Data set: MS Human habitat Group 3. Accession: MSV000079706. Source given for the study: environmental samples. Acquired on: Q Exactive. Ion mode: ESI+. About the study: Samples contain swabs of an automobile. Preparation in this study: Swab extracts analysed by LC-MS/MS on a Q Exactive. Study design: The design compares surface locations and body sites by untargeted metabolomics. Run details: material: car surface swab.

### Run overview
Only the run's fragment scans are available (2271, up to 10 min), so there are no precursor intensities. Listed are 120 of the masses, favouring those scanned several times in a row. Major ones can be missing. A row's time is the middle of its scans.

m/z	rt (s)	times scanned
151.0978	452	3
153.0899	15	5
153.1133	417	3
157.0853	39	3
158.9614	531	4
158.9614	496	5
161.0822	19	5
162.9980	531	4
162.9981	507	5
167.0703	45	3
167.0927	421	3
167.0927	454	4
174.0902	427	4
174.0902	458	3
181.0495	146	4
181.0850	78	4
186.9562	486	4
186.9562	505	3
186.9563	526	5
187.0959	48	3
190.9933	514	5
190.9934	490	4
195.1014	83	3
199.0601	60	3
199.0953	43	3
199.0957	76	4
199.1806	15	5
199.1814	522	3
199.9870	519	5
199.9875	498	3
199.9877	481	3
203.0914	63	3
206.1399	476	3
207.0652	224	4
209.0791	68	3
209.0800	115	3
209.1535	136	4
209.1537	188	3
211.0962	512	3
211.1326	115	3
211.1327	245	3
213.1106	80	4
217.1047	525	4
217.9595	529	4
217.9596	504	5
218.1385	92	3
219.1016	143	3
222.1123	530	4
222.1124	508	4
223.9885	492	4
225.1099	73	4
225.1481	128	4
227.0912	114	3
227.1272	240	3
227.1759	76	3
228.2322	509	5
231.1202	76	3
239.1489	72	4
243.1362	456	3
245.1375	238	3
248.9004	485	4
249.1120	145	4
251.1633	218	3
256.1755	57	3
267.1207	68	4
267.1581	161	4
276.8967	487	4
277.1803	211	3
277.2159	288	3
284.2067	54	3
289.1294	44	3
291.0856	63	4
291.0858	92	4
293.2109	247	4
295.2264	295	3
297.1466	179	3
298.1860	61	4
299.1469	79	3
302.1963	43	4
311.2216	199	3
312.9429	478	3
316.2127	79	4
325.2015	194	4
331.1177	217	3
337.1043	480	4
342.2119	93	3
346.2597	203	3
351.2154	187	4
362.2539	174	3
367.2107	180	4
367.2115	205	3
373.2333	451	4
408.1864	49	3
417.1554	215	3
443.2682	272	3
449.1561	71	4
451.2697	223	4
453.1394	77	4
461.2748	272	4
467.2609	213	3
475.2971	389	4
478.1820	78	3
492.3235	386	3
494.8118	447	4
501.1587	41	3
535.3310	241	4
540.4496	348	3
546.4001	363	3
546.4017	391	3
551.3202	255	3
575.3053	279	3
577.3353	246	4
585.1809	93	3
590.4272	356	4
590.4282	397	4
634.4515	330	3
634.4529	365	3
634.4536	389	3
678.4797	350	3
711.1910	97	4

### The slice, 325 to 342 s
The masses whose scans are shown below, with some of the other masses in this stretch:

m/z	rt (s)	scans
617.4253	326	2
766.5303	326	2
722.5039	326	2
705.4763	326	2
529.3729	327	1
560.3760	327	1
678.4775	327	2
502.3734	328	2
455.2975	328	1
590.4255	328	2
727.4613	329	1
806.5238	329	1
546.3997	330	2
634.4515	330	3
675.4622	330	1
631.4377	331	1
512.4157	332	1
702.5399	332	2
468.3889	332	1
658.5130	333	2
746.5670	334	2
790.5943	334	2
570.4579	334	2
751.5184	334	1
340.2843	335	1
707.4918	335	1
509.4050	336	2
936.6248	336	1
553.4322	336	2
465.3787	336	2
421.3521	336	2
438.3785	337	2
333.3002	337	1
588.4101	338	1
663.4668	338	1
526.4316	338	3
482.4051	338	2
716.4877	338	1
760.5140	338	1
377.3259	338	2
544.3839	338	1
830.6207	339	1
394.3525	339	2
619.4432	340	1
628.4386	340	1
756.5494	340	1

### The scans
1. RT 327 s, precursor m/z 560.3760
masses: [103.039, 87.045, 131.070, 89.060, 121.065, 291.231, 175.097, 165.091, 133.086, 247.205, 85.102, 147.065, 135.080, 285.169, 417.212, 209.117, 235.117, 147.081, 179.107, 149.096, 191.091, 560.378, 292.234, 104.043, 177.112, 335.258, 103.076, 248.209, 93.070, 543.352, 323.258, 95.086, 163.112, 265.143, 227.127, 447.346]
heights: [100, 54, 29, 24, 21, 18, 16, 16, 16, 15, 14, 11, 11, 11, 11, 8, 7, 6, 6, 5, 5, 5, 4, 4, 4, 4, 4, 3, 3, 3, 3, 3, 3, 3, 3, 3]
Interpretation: Small ions: 131.070 C6H11O3+, 121.065 C8H9O+, 103.039 C4H7O3+, 89.060 C4H9O2+, 87.045 C4H7O2+. Often a marker: 89.060 (polyethylene glycol unit); isomers are possible.

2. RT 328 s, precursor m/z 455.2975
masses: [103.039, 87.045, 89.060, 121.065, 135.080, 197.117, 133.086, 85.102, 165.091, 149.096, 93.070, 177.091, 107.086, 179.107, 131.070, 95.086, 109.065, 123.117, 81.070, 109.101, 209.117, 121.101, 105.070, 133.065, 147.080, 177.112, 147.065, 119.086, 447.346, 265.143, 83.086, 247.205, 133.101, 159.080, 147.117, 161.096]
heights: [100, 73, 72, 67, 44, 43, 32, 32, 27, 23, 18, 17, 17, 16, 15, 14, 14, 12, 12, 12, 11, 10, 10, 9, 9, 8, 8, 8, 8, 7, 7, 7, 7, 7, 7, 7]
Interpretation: Small ions: 121.065 C8H9O+, 103.039 C4H7O3+, 89.060 C4H9O2+, 87.045 C4H7O2+, 85.102 C6H13+. Often a marker: 89.060 (polyethylene glycol unit); isomers are possible. Tentative formulas, best first: C23H44NaO7+, score 0.16.

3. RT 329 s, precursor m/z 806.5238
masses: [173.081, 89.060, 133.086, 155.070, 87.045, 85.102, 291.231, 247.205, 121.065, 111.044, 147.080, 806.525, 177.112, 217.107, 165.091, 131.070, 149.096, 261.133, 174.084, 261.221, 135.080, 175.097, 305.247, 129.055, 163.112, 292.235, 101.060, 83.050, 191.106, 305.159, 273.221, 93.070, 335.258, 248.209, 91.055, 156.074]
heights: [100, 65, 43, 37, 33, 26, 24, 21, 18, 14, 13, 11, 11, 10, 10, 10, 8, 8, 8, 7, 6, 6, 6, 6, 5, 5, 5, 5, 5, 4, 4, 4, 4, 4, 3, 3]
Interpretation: Small ions: 155.070 C8H11O3+, 121.065 C8H9O+, 89.060 C4H9O2+, 87.045 C4H7O2+, 85.102 C6H13+. Often a marker: 89.060 (polyethylene glycol unit); isomers are possible.

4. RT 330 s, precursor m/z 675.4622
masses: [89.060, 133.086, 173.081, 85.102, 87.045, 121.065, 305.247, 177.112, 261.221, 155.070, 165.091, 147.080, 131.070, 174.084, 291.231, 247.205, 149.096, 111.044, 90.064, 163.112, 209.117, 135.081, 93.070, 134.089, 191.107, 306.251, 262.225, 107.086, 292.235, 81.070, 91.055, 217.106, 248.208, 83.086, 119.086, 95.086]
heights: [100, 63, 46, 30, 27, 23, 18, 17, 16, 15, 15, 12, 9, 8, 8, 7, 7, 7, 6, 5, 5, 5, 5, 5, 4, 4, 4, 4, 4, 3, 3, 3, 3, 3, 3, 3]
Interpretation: Small ions: 155.070 C8H11O3+, 121.065 C8H9O+, 89.060 C4H9O2+, 87.045 C4H7O2+, 85.102 C6H13+. Often a marker: 89.060 (polyethylene glycol unit); isomers are possible.

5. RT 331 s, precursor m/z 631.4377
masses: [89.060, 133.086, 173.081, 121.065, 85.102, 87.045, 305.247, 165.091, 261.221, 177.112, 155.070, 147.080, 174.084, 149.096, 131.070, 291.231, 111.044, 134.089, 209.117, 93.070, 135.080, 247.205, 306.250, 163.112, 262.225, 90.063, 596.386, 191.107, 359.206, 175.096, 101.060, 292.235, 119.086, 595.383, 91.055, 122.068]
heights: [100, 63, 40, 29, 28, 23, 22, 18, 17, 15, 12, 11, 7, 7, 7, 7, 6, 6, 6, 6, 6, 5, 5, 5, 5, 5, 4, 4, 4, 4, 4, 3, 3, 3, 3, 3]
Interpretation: Small ions: 155.070 C8H11O3+, 121.065 C8H9O+, 89.060 C4H9O2+, 87.045 C4H7O2+, 85.102 C6H13+. Often a marker: 89.060 (polyethylene glycol unit); isomers are possible.

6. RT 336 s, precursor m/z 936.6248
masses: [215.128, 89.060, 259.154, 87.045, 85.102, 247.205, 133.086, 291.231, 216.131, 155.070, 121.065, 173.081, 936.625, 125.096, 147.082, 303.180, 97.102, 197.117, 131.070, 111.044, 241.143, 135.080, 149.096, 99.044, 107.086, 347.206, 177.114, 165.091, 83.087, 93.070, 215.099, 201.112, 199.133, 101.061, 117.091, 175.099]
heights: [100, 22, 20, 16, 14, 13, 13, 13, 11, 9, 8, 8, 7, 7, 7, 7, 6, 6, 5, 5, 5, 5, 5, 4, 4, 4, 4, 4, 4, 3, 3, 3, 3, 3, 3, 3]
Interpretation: Small ions: 155.070 C8H11O3+, 121.065 C8H9O+, 89.060 C4H9O2+, 87.045 C4H7O2+, 85.102 C6H13+. Often a marker: 89.060 (polyethylene glycol unit); isomers are possible.

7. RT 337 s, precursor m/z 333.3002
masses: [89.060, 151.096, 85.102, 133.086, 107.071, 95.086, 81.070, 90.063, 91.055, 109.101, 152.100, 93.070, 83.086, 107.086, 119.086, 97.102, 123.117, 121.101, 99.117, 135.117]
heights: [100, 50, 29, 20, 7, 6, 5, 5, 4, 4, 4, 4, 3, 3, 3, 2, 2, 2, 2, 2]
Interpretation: [M+H]+ of C19H40O4; a weak lead is 2-[2-(2-tridecoxyethoxy)ethoxy]ethanol, CCCCCCCCCCCCCOCCOCCOCCO or something close to it. Class: Organooxygen compounds.

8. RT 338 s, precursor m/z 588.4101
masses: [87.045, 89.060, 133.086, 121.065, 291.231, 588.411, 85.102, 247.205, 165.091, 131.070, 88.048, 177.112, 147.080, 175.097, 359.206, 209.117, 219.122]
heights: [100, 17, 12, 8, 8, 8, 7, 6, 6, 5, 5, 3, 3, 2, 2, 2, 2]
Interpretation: [M+NH4]+ of C31H54O9; best candidate, uncertain: CCCCCCCCCc1ccc(OCCOCCOCCOCCOCCOCCOCCOC(C)=O)cc1. Class: Phenol ethers.
Ranked candidates for C31H54O9 [M+NH4]+:
  CCCCCCCCCc1ccc(OCCOCCOCCOCCOCCOCCOCCOC(C)=O)cc1, p=63%
  CCCCCCCCCc1ccc(OCCOCCOCCOCCOCCOCCOCCOCC=O)cc1, p=4%
  CCCCCCCCCc1ccc(OCCOCCOCCOCCOCCOCCOCCCC(=O)O)cc1, p=4%
  other, p=29%

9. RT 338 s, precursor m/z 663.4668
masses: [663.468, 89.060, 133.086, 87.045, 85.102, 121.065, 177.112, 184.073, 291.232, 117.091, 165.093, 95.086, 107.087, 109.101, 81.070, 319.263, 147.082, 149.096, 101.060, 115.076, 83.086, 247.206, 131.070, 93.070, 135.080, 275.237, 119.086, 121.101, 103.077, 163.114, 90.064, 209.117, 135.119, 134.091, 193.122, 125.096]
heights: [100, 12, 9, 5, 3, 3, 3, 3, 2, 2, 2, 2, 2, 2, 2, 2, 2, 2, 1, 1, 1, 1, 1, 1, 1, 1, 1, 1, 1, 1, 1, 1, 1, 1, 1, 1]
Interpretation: Ion formula probably C33H68NaO11+. This ion alone may not settle the call.

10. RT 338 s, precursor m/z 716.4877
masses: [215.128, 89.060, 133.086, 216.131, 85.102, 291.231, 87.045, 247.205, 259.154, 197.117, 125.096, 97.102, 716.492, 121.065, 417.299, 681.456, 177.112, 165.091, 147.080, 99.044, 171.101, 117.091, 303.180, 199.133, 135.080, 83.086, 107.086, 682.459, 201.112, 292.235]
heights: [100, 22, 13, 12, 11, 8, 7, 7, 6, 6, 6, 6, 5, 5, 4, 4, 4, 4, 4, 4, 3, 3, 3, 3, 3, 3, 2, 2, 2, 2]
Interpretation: Small ions: 121.065 C8H9O+, 97.102 C7H13+, 89.060 C4H9O2+, 87.045 C4H7O2+, 85.102 C6H13+. Often a marker: 89.060 (polyethylene glycol unit); isomers are possible.

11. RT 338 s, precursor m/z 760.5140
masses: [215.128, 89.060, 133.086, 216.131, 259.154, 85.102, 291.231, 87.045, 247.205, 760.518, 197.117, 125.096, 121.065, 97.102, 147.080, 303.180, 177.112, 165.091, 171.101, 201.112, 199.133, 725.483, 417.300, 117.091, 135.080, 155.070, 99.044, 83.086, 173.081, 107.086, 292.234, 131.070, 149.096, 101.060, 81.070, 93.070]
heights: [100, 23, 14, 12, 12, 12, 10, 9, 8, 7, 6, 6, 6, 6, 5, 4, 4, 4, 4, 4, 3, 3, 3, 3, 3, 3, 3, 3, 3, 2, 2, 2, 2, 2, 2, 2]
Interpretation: Small ions: 121.065 C8H9O+, 97.102 C7H13+, 89.060 C4H9O2+, 87.045 C4H7O2+, 85.102 C6H13+. Often a marker: 89.060 (polyethylene glycol unit); isomers are possible.

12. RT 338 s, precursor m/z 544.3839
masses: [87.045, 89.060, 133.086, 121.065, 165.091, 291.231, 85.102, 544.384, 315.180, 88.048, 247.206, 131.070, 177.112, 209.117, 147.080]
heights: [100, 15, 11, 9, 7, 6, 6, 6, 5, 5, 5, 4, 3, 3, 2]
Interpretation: [M+NH4]+ of C29H50O8; best candidate, uncertain: CCCCCCCCCc1ccc(OCCOCCOCCOCCOCCOCCOC(C)=O)cc1. Class: Phenol ethers.
Ranked candidates for C29H50O8 [M+NH4]+:
  CCCCCCCCCc1ccc(OCCOCCOCCOCCOCCOCCOC(C)=O)cc1, p=52%
  CCCCCCCCCc1ccc(OCCOCCOCCOCCOCCOCCCC(=O)O)cc1, p=6%
  CCCCCCCCCc1ccc(OCCOCCOCCOCCOCCOCCOCC=O)cc1, p=4%
  CCCCCCCCCc1ccc(OCCOCCOCCOCCOCCOCCC(=O)OC)cc1, p=3%
  other, p=35%

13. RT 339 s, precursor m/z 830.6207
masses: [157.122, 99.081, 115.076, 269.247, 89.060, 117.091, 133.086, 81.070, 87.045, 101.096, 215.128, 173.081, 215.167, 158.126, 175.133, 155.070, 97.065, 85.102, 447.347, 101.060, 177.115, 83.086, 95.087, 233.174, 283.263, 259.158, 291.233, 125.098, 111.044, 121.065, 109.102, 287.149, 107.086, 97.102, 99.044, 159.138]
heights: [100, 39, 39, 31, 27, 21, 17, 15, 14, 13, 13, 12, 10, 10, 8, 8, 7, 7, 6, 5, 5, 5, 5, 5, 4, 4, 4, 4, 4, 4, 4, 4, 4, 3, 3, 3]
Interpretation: Ion formula probably C42H88NO14+. This ion alone may not settle the call.

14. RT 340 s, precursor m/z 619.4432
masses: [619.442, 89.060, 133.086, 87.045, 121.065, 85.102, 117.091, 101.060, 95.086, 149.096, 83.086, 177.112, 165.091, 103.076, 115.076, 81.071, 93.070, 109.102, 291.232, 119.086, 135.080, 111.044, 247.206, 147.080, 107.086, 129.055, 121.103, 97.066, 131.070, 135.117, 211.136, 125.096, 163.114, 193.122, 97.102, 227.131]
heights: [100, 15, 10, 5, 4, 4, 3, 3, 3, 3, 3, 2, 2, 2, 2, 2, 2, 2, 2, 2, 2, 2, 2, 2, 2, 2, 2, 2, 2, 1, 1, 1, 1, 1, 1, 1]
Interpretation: Small ions: 121.065 C8H9O+, 117.091 C6H13O2+, 101.060 C5H9O2+, 89.060 C4H9O2+, 85.102 C6H13+. Often a marker: 89.060 (polyethylene glycol unit); isomers are possible.

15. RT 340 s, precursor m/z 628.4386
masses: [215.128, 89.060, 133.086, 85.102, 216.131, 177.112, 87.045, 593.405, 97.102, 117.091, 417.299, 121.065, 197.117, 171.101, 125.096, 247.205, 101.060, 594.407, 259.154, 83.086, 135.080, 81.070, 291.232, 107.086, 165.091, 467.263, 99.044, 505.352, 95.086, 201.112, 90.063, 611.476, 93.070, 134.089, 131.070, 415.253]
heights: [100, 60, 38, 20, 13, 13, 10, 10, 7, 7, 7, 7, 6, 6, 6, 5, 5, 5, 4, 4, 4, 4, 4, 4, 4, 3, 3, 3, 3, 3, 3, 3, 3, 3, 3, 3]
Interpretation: Small ions: 117.091 C6H13O2+, 97.102 C7H13+, 89.060 C4H9O2+, 87.045 C4H7O2+, 85.102 C6H13+. Often a marker: 89.060 (polyethylene glycol unit); isomers are possible.

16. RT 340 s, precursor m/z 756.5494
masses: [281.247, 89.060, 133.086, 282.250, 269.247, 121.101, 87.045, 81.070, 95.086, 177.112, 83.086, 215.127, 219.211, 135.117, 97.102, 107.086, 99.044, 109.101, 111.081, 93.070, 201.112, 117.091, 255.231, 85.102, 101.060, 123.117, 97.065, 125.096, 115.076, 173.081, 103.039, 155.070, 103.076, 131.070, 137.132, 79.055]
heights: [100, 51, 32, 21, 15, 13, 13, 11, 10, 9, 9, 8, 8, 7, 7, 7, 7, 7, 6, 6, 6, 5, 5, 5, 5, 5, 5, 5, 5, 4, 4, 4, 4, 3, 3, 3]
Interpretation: C38H78NO13+; most likely C38H74O13 as [M+NH4]+. No structure assigned.
Ranked candidates for C38H74O13 [M+NH4]+:
  CCCCCCC=CCCCCCCCC(=O)OCCOCCOCCOCCOCCOCCOCCOCCOCCOCCOCCO (in silico), p=10%
  CCCCCCC(O)CC=CCCCCCCCC(=O)OCCOCCOCCOCCOCCOCCOCCOCCOCCOCCO (in silico), p=3%
  other, p=87%

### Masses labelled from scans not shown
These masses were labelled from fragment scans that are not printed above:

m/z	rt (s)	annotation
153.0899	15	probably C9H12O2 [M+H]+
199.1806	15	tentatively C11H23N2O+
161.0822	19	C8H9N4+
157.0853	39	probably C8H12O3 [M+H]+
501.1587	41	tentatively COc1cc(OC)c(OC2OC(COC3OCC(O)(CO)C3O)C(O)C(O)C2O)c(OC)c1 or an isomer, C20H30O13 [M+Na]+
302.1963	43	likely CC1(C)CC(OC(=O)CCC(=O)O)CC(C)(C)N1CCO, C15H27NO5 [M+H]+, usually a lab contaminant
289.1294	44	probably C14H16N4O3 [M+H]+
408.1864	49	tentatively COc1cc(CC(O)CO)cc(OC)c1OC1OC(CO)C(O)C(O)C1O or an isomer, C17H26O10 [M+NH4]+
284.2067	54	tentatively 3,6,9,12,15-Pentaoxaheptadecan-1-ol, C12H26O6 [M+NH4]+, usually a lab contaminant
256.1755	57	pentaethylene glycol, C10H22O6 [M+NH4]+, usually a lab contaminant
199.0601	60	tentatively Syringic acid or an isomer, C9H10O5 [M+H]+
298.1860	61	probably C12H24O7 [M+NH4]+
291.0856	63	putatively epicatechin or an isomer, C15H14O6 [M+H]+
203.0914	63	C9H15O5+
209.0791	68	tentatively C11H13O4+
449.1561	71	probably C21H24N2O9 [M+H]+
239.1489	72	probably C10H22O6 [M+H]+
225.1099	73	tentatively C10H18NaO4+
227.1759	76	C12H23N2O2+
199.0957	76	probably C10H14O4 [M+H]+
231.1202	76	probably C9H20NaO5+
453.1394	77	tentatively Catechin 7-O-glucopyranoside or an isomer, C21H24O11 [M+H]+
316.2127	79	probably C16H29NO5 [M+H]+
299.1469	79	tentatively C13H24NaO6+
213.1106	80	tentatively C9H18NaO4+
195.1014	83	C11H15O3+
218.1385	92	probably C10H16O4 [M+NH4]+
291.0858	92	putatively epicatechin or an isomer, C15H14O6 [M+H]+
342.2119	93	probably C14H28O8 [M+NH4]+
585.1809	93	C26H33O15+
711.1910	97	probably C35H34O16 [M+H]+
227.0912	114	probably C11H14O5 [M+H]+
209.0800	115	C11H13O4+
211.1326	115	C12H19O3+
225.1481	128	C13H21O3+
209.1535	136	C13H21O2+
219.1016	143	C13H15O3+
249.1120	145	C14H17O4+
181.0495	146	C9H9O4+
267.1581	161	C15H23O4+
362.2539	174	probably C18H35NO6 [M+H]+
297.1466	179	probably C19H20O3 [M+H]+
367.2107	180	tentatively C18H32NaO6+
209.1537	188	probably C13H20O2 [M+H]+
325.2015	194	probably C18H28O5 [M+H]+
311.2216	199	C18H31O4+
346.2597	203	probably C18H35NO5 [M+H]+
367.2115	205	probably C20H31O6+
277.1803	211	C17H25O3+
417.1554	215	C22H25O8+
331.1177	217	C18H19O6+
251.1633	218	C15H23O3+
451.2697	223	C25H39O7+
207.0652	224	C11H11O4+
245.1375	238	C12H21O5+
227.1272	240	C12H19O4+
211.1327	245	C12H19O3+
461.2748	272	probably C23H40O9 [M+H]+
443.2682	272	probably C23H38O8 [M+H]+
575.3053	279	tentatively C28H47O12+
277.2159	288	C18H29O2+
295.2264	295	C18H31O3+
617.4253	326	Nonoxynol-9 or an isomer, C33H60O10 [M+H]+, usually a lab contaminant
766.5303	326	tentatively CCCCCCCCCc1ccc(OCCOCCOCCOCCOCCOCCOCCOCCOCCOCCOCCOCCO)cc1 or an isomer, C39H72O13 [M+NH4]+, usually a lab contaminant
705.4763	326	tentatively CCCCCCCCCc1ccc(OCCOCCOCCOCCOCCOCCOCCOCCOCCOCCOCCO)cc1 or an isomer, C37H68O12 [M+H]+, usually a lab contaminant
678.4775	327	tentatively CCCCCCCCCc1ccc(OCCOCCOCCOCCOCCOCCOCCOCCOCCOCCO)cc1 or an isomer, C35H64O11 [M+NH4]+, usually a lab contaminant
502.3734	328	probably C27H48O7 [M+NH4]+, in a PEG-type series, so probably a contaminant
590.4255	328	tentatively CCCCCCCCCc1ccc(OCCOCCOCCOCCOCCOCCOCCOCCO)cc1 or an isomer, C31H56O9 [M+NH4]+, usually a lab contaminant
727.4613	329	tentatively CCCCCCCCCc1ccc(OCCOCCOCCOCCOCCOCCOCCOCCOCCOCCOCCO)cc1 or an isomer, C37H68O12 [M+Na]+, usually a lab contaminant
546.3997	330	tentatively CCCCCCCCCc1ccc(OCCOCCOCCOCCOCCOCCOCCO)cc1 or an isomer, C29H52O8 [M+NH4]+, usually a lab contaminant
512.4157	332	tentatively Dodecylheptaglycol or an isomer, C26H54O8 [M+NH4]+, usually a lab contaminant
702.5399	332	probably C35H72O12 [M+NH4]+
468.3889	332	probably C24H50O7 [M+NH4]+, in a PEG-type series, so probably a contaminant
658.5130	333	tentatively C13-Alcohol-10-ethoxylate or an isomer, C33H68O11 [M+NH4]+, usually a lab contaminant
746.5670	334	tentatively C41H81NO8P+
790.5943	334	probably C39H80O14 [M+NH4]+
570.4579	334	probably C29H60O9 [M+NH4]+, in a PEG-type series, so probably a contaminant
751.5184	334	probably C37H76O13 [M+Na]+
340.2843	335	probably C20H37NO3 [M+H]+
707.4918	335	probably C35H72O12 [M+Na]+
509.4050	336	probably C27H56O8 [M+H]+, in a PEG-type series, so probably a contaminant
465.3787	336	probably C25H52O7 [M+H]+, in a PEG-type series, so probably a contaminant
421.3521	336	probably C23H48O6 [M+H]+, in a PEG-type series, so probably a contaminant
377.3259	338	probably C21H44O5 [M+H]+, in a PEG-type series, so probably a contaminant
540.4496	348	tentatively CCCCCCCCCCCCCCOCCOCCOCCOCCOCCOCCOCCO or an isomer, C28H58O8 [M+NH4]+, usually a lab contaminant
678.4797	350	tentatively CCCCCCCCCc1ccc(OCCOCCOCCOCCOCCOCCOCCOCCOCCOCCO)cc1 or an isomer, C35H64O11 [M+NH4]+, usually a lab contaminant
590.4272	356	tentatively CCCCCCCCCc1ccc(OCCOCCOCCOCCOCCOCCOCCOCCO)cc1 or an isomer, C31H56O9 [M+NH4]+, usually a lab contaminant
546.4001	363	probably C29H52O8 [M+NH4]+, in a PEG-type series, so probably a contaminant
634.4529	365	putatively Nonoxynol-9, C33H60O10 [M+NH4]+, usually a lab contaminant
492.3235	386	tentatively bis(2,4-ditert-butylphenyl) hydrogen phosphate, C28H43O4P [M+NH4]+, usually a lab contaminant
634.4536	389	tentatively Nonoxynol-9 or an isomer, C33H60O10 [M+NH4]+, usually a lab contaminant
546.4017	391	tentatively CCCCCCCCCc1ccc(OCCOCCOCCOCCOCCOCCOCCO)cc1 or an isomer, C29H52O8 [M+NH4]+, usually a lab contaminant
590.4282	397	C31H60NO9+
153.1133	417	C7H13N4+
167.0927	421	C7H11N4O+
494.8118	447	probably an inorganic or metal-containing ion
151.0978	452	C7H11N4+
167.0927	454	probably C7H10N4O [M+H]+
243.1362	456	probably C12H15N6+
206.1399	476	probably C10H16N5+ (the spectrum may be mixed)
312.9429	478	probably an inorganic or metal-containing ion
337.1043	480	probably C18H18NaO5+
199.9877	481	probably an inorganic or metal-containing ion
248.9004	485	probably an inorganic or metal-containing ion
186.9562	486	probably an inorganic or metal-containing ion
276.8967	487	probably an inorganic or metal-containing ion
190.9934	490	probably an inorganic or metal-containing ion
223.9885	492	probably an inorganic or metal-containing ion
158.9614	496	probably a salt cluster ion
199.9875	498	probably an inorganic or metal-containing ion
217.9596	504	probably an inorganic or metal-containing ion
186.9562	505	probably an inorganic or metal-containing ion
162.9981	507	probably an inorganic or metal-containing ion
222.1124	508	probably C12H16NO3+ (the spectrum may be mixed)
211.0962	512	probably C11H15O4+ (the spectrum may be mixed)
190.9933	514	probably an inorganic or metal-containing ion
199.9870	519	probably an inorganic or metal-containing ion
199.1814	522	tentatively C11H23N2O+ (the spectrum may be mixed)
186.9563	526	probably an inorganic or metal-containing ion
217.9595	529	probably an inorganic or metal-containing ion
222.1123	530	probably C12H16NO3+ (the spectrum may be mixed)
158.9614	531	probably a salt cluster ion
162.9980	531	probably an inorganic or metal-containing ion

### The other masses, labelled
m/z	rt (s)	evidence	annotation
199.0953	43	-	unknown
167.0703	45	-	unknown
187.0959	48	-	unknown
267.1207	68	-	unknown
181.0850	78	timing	probably [M+H-H2O]+ of the molecule that gives 199.0957 (C10H14O4)
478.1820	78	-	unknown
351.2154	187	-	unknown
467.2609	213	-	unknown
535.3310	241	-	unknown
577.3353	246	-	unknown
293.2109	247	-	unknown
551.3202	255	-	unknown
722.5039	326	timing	probably [M+NH4]+ of the molecule that gives 705.4763 (C37H68O12), usually a lab contaminant
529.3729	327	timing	probably [M+H]+ of the molecule that gives 546.3997 (tentatively CCCCCCCCCc1ccc(OCCOCCOCCOCCOCCOCCOCCO)cc1 or an isomer), usually a lab contaminant
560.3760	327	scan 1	unknown
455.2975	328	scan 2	unknown
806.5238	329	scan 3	unknown
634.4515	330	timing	probably [M+NH4]+ of the molecule that gives 617.4253 (Nonoxynol-9 or an isomer), usually a lab contaminant
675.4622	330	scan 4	unknown
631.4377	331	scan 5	unknown
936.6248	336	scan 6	unknown
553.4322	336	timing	probably [M+H]+ of the molecule that gives 570.4579 (C29H60O9), in a PEG-type series, so probably a contaminant
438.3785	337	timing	probably [M+NH4]+ of the molecule that gives 421.3521 (C23H48O6), in a PEG-type series, so probably a contaminant
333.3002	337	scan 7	tentatively 2-[2-(2-tridecoxyethoxy)ethoxy]ethanol or an isomer, C19H40O4 [M+H]+, usually a lab contaminant
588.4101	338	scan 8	tentatively CCCCCCCCCc1ccc(OCCOCCOCCOCCOCCOCCOCCOC(C)=O)cc1, C31H54O9 [M+NH4]+, usually a lab contaminant
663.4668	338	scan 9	tentatively C33H68NaO11+
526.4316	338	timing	probably [M+NH4]+ of the molecule that gives 509.4050 (C27H56O8), in a PEG-type series, so probably a contaminant
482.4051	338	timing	probably [M+NH4]+ of the molecule that gives 465.3787 (C25H52O7), in a PEG-type series, so probably a contaminant
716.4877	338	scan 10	unknown
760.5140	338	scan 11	unknown
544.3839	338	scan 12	tentatively CCCCCCCCCc1ccc(OCCOCCOCCOCCOCCOCCOC(C)=O)cc1, C29H50O8 [M+NH4]+, usually a lab contaminant
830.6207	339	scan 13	tentatively C42H88NO14+
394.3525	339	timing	probably [M+NH4]+ of the molecule that gives 377.3259 (C21H44O5), in a PEG-type series, so probably a contaminant
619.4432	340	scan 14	unknown
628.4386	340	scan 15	unknown
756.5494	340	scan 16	probably C38H74O13 [M+NH4]+
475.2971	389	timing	probably [M+H]+ of the molecule that gives 492.3235 (C28H43O4P), usually a lab contaminant
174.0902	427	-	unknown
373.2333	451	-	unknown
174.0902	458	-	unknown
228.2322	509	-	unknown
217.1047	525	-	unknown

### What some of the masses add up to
- At 76 s, 2 masses probably come from one molecule, C10H14O4: 199.0957 [M+H]+ and 181.0850 [M+H-H2O]+.
- At 326 s, 2 masses probably come from one molecule, Nonoxynol-9 or an isomer (C33H60O10), usually a lab contaminant: 617.4253 [M+H]+ and 634.4515 [M+NH4]+.
- At 326 s, 2 masses probably come from one molecule, tentatively CCCCCCCCCc1ccc(OCCOCCOCCOCCOCCOCCOCCOCCOCCOCCOCCO)cc1 or an isomer (C37H68O12), usually a lab contaminant: 705.4763 [M+H]+ and 722.5039 [M+NH4]+.
- At 330 s, 2 masses probably come from one molecule, tentatively CCCCCCCCCc1ccc(OCCOCCOCCOCCOCCOCCOCCO)cc1 or an isomer (C29H52O8), usually a lab contaminant: 546.3997 [M+NH4]+ and 529.3729 [M+H]+.
- At 334 s, 2 masses probably come from one molecule, C29H60O9, in a PEG-type series, so probably a contaminant: 570.4579 [M+NH4]+ and 553.4322 [M+H]+.
- At 336 s, 2 masses probably come from one molecule, C27H56O8, in a PEG-type series, so probably a contaminant: 509.4050 [M+H]+ and 526.4316 [M+NH4]+.
- At 336 s, 2 masses probably come from one molecule, C25H52O7, in a PEG-type series, so probably a contaminant: 465.3787 [M+H]+ and 482.4051 [M+NH4]+.
- At 336 s, 2 masses probably come from one molecule, C23H48O6, in a PEG-type series, so probably a contaminant: 421.3521 [M+H]+ and 438.3785 [M+NH4]+.
- At 338 s, 2 masses probably come from one molecule, C21H44O5, in a PEG-type series, so probably a contaminant: 377.3259 [M+H]+ and 394.3525 [M+NH4]+.
- At 386 s, 2 masses probably come from one molecule, tentatively bis(2,4-ditert-butylphenyl) hydrogen phosphate (C28H43O4P), usually a lab contaminant: 492.3235 [M+NH4]+ and 475.2971 [M+H]+.